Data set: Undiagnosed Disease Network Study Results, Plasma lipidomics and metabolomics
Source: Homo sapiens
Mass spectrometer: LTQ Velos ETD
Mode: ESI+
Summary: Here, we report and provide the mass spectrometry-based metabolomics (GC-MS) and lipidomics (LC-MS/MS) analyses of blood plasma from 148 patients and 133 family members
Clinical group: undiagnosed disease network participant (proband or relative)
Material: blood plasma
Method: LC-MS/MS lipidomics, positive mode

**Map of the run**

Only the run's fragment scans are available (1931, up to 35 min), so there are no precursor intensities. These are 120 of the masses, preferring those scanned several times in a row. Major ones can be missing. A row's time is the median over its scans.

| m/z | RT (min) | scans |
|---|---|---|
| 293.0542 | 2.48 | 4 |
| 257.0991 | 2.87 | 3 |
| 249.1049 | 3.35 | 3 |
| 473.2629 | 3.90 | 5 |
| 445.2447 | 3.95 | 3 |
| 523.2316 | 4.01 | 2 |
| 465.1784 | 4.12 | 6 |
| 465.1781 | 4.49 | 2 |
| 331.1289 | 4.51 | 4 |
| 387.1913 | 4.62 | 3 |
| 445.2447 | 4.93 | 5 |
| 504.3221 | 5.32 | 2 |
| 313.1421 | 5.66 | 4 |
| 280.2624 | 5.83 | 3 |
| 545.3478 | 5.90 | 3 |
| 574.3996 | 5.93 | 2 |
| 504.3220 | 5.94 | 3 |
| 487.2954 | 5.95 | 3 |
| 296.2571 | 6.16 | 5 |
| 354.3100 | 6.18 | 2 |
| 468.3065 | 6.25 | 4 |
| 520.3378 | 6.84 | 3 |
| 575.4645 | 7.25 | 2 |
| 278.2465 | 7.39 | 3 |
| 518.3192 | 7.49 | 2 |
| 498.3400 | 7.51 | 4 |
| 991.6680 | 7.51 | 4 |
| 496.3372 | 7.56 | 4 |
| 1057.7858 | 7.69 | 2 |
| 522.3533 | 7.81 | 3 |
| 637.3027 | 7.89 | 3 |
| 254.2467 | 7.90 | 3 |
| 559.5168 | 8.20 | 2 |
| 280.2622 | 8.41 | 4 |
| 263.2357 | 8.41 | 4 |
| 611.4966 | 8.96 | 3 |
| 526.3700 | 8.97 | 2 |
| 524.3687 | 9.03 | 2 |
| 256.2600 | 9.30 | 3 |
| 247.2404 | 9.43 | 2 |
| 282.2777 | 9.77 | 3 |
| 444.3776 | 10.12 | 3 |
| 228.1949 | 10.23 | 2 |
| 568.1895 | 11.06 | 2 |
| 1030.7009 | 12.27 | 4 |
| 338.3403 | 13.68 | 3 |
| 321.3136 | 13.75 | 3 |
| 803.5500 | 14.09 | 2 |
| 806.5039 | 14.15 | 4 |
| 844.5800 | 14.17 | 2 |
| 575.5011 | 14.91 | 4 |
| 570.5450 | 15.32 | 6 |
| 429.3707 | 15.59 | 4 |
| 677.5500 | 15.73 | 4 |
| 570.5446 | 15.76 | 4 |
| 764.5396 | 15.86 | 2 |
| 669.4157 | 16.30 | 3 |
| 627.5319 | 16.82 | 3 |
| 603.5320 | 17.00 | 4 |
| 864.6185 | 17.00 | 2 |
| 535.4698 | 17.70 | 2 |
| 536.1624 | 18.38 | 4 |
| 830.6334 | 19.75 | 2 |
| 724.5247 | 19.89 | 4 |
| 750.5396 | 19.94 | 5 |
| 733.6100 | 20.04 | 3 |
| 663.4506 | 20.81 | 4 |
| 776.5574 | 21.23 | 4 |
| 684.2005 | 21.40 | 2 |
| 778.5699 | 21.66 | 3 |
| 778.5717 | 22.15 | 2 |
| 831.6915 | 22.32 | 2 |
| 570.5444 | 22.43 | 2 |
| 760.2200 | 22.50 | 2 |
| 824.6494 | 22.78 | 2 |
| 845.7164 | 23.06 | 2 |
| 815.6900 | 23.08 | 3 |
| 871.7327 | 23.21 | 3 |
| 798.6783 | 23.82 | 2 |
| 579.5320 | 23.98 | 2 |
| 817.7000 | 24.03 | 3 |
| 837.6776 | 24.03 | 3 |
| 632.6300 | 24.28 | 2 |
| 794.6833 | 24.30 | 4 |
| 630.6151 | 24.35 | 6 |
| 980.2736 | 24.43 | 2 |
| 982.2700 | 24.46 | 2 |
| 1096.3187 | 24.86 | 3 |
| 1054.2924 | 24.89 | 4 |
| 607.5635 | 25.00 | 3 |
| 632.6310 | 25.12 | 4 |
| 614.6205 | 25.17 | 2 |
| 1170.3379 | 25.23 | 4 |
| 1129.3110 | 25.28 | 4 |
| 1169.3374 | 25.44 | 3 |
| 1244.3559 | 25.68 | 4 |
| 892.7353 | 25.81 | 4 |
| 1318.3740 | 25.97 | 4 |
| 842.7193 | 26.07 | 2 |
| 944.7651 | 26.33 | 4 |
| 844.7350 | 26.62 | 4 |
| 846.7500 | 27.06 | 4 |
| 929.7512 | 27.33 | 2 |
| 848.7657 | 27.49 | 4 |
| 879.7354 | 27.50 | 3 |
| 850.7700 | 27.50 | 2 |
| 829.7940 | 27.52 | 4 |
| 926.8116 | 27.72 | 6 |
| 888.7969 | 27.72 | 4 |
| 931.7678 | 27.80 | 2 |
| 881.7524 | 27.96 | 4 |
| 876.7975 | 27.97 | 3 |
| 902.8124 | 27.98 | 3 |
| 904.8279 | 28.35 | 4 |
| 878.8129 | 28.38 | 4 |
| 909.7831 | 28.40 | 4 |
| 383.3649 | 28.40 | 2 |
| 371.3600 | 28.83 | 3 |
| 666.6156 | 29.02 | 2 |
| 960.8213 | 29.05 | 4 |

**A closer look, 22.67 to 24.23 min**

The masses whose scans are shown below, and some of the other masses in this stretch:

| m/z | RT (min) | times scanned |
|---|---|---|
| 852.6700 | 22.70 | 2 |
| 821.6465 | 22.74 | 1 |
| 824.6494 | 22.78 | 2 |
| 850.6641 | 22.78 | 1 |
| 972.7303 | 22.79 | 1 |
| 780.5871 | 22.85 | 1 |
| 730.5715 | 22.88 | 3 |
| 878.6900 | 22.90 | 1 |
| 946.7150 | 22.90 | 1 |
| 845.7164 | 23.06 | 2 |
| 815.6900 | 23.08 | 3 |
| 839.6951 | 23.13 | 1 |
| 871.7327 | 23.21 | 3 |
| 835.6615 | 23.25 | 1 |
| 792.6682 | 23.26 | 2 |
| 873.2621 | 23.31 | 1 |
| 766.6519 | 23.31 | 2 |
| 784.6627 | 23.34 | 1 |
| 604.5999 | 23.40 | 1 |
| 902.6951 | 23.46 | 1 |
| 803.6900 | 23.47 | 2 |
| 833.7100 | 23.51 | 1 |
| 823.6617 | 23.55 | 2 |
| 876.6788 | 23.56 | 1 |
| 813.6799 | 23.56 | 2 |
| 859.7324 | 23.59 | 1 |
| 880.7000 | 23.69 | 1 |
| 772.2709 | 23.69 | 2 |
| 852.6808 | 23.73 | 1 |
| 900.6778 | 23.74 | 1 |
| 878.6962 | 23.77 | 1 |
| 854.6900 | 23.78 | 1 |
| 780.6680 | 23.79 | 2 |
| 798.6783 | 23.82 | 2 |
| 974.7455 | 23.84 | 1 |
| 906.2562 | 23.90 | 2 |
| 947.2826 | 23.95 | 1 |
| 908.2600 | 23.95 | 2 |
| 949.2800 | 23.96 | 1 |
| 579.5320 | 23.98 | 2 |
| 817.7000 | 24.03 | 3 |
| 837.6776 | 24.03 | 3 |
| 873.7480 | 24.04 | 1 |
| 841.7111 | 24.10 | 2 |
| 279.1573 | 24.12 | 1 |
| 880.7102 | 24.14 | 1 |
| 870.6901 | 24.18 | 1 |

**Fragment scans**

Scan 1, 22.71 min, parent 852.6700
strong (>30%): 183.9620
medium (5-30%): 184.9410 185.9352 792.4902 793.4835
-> Best ion formula, uncertain: C50H93NO7P+. What was isolated is the M+2 isotope of that ion.

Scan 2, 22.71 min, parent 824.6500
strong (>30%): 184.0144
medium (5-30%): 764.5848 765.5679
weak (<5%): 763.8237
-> Ion C48H91NO7P+, likely [M+H]+ of C48H90NO7P; structure open. This scan alone may not settle the call.
Peak formulas, by exact mass: 184.0144 C7H7NO3P+

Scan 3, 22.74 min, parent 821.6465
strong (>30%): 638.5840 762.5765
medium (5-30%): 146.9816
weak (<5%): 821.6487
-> Ion C46H91N2NaO6P+, likely [M+Na]+ of C46H91N2O6P; structure open. Likely class: Sphingolipids.
Peak formulas, by exact mass: 146.9816 C2H5NaO4P+; 762.5765 C43H82NNaO6P+ loss of C3H9N; 821.6487 C46H91N2NaO6P+ precursor

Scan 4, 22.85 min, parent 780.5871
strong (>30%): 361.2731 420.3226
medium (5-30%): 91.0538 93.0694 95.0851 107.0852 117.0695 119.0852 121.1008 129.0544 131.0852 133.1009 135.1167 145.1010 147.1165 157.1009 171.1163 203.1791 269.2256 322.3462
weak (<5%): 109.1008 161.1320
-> Ion formula C45H83NO7P+; adduct and structure open.
Peak formulas, by exact mass: 91.0538 C7H7+; 93.0694 C7H9+; 95.0851 C7H11+; 107.0852 C8H11+; 109.1008 C8H13+; 117.0695 C9H9+; 119.0852 C9H11+; 121.1008 C9H13+; 129.0544 C6H9O3+; 131.0852 C10H11+; 133.1009 C10H13+; 135.1167 C10H15+; 145.1010 C11H13+; 147.1165 C11H15+; 157.1009 C12H13+; 161.1320 C12H17+; 171.1163 C13H15+; 203.1791 C15H23+; 269.2256 C20H29+; 322.3462 C22H44N+; 361.2731 C23H37O3+; 420.3226 C22H47NO4P+

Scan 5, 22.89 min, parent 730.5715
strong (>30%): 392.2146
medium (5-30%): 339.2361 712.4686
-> Ion formula C41H81NO7P+; adduct and structure open. This scan alone may not settle the call.

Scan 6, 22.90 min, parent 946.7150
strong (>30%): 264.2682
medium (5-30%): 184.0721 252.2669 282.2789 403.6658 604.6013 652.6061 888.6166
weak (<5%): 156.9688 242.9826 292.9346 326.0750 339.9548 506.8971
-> Ion C52H100NO13+, likely [M+H]+ of C52H99NO13; structure open.
Peak formulas, by exact mass: 264.2682 C18H34N+; 282.2789 C18H36NO+; 604.6013 C40H78NO2+

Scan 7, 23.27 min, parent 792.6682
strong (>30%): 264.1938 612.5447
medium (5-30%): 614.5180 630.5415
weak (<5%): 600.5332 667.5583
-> Probably HexCer 42:2;O2, C48H91NO8, as [M+H-H2O]+. This scan alone may not settle the call.
Peak formulas, by exact mass: 600.5332 C39H70NO3+; 612.5447 C41H72O3+•

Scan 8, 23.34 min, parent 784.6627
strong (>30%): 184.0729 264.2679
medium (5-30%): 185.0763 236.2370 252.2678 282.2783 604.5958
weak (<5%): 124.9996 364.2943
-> hexosylceramide; HexCer 18:1;O2/22:0; C46H89NO8; [M+H]+. Double-bond positions are not determined.
Peak formulas, by exact mass: 236.2370 C16H30N+; 252.2678 C17H34N+; 264.2679 C18H34N+; 282.2783 C18H36NO+

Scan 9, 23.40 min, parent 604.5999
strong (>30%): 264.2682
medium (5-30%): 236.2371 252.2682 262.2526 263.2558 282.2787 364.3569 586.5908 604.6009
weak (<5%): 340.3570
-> [M+H-H2O]+ of Cer 18:1;O2/22:0, C40H79NO3 (rule-based lipid annotation).
Peak formulas, by exact mass: 236.2371 C16H30N+; 252.2682 C17H34N+; 262.2526 C18H32N+; 264.2682 C18H34N+; 282.2787 C18H36NO+; 364.3569 C24H46NO+; 586.5908 C40H76NO+ loss of H2O; 604.6009 C40H78NO2+ precursor

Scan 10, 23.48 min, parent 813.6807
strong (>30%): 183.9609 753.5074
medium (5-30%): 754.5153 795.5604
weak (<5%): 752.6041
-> Best ion formula, uncertain: C47H94N2O6P+. This scan alone may not settle the call. Much of the strong signal is not assigned to this ion.

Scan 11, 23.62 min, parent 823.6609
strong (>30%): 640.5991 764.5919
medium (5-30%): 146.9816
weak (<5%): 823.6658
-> Ion C46H93N2NaO6P+, likely [M+Na]+ of C46H93N2O6P; structure open. Likely class: Sphingolipids.
Peak formulas, by exact mass: 146.9816 C2H5NaO4P+; 764.5919 C43H84NNaO6P+ loss of C3H9N; 823.6658 C46H93N2NaO6P+ precursor

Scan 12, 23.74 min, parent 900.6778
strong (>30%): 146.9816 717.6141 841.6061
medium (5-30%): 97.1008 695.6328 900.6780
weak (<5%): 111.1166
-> Ion C52H96NNaO7P+, likely [M+Na]+ of C52H96NO7P; structure open.
Peak formulas, by exact mass: 97.1008 C7H13+; 146.9816 C2H5NaO4P+; 695.6328 C47H83O3+; 841.6061 C49H87NaO7P+ loss of C3H9N; 900.6780 C52H96NNaO7P+ precursor

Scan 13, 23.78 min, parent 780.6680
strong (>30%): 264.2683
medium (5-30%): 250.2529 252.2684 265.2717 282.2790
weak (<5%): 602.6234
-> Ion C47H90NO7+, likely [M+H-H2O]+ of C47H91NO8; structure open.
Peak formulas, by exact mass: 250.2529 C17H32N+; 252.2684 C17H34N+; 264.2683 C18H34N+; 282.2790 C18H36NO+; 602.6234 C41H80NO+

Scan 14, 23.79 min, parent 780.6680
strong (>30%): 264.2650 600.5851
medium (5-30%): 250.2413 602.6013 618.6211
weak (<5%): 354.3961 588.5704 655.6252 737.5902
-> Ion formula C47H90NO7+; adduct and structure open. This scan alone may not settle the call.

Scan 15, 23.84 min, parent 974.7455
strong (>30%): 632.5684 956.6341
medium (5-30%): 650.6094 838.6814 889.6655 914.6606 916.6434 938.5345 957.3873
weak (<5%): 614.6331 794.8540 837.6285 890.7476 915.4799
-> Ion formula C54H104NO13+; adduct and structure open. This scan alone may not settle the call.

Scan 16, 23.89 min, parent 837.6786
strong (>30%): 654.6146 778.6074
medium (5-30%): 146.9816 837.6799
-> Probably SM 42:1;O2, C47H95N2O6P, as [M+Na]+.
Peak formulas, by exact mass: 146.9816 C2H5NaO4P+; 778.6074 C44H86NNaO6P+ loss of C3H9N; 837.6799 C47H95N2NaO6P+ precursor

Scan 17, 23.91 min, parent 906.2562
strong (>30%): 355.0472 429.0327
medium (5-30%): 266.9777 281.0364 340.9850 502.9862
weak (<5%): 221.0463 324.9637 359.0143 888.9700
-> Likely siloxane background ion. This scan alone may not settle the call.

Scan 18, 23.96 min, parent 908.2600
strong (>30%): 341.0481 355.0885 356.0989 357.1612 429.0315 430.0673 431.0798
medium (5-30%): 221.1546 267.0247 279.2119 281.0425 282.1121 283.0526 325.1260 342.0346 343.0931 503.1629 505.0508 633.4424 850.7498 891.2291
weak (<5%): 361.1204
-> Likely siloxane background ion. This scan alone may not settle the call.

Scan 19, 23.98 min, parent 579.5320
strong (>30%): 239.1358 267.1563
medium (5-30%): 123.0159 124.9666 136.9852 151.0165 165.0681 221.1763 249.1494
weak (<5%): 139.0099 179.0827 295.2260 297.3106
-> Ion formula C37H71O4+; adduct and structure open. This scan alone may not settle the call.

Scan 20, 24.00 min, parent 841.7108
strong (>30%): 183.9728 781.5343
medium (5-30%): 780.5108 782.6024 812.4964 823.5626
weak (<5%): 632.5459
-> Ion formula C49H98N2O6P+; adduct and structure open. This scan alone may not settle the call. Much of the strong signal is not assigned to this ion.

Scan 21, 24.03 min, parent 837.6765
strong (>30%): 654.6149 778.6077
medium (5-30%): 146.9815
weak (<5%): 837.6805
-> Probably SM 42:1;O2, C47H95N2O6P, as [M+Na]+.
Peak formulas, by exact mass: 146.9815 C2H5NaO4P+; 778.6077 C44H86NNaO6P+ loss of C3H9N; 837.6805 C47H95N2NaO6P+ precursor

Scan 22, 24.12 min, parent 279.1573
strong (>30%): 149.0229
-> Ion C16H23O4+, likely [M+H]+ of C16H22O4; structure open.
Peak formulas, by exact mass: 149.0229 C8H5O3+
Possible structures for C16H22O4 [M+H]+ (probability): Dibutyl phthalate, CCCCOC(=O)c1ccccc1C(=O)OCCCC 0.27; Diisobutyl phthalate, CC(C)COC(=O)c1ccccc1C(=O)OCC(C)C 0.06; Octyl hydrogen phthalate, CCCCCCCCOC(=O)c1ccccc1C(=O)O 0.06; other 0.61

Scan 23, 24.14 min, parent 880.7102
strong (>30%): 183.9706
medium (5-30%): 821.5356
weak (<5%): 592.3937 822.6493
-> Best ion formula, uncertain: C52H99NO7P+. This scan alone may not settle the call. Much of the strong signal is not assigned to this ion.

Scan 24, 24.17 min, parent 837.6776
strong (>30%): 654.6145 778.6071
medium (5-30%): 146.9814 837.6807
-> Probably SM 42:1;O2, C47H95N2O6P, as [M+Na]+.
Peak formulas, by exact mass: 146.9814 C2H5NaO4P+; 778.6071 C44H86NNaO6P+ loss of C3H9N; 837.6807 C47H95N2NaO6P+ precursor

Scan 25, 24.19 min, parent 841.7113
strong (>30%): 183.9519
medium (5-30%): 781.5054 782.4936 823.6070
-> Best ion formula, uncertain: C49H98N2O6P+. This scan alone may not settle the call. Much of the strong signal is not assigned to this ion.

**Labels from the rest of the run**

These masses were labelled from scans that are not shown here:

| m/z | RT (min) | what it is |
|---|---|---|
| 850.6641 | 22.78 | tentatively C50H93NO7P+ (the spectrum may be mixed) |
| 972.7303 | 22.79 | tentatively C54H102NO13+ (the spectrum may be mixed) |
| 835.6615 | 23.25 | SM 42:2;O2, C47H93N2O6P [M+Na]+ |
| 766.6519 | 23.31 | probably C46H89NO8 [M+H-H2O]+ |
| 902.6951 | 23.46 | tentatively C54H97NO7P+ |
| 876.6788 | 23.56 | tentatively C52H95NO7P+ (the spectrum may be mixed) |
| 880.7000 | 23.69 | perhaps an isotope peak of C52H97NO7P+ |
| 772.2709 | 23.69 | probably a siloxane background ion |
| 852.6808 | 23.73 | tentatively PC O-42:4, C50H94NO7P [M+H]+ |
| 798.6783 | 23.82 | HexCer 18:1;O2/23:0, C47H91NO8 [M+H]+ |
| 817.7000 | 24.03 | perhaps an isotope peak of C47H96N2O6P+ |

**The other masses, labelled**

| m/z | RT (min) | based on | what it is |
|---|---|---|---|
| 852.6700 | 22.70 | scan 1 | perhaps an isotope peak of C50H93NO7P+ |
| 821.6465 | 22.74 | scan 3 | probably C46H91N2O6P [M+Na]+ |
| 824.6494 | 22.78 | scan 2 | probably C48H90NO7P [M+H]+ |
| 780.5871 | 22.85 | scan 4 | C45H83NO7P+ |
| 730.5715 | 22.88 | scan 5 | probably C41H81NO7P+ |
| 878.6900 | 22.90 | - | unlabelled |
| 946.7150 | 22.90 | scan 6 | probably C52H99NO13 [M+H]+ |
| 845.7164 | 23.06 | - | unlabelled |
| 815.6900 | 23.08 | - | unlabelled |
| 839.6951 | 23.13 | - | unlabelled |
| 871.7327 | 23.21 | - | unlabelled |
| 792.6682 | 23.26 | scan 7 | likely HexCer 42:2;O2, C48H91NO8 [M+H-H2O]+ |
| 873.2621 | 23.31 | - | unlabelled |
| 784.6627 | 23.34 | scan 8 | HexCer 18:1;O2/22:0, C46H89NO8 [M+H]+ |
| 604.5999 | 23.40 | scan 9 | Cer 18:1;O2/22:0, C40H79NO3 [M+H-H2O]+ |
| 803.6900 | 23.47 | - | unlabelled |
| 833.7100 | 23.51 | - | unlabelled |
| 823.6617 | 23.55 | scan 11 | probably C46H93N2O6P [M+Na]+ |
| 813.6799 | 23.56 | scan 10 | tentatively C47H94N2O6P+ (the spectrum may be mixed) |
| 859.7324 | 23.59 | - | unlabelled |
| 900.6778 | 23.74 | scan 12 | probably C52H96NO7P [M+Na]+ |
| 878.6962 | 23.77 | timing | probably [M+H]+ of the molecule that gives 900.6778 (C52H96NO7P) |
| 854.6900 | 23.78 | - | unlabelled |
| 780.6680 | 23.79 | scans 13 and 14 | probably C47H91NO8 [M+H-H2O]+ |
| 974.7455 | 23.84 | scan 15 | probably C54H104NO13+ |
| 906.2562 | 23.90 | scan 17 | probably a siloxane background ion |
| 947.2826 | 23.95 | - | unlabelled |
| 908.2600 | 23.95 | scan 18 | probably a siloxane background ion |
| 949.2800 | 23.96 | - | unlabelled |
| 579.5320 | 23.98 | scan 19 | probably C37H71O4+ |
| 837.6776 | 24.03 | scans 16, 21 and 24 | likely SM 42:1;O2, C47H95N2O6P [M+Na]+ |
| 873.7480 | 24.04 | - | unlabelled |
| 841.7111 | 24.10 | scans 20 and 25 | probably C49H98N2O6P+ (the spectrum may be mixed) |
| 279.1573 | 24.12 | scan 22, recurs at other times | probably C16H22O4 [M+H]+ (perhaps background, or a peak's tail) |
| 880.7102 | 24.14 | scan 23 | tentatively C52H99NO7P+ (the spectrum may be mixed) |
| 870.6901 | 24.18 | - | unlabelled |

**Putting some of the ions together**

- At 23.74 min, 2 masses probably come from one molecule, C52H96NO7P: 900.6778 [M+Na]+ and 878.6962 [M+H]+.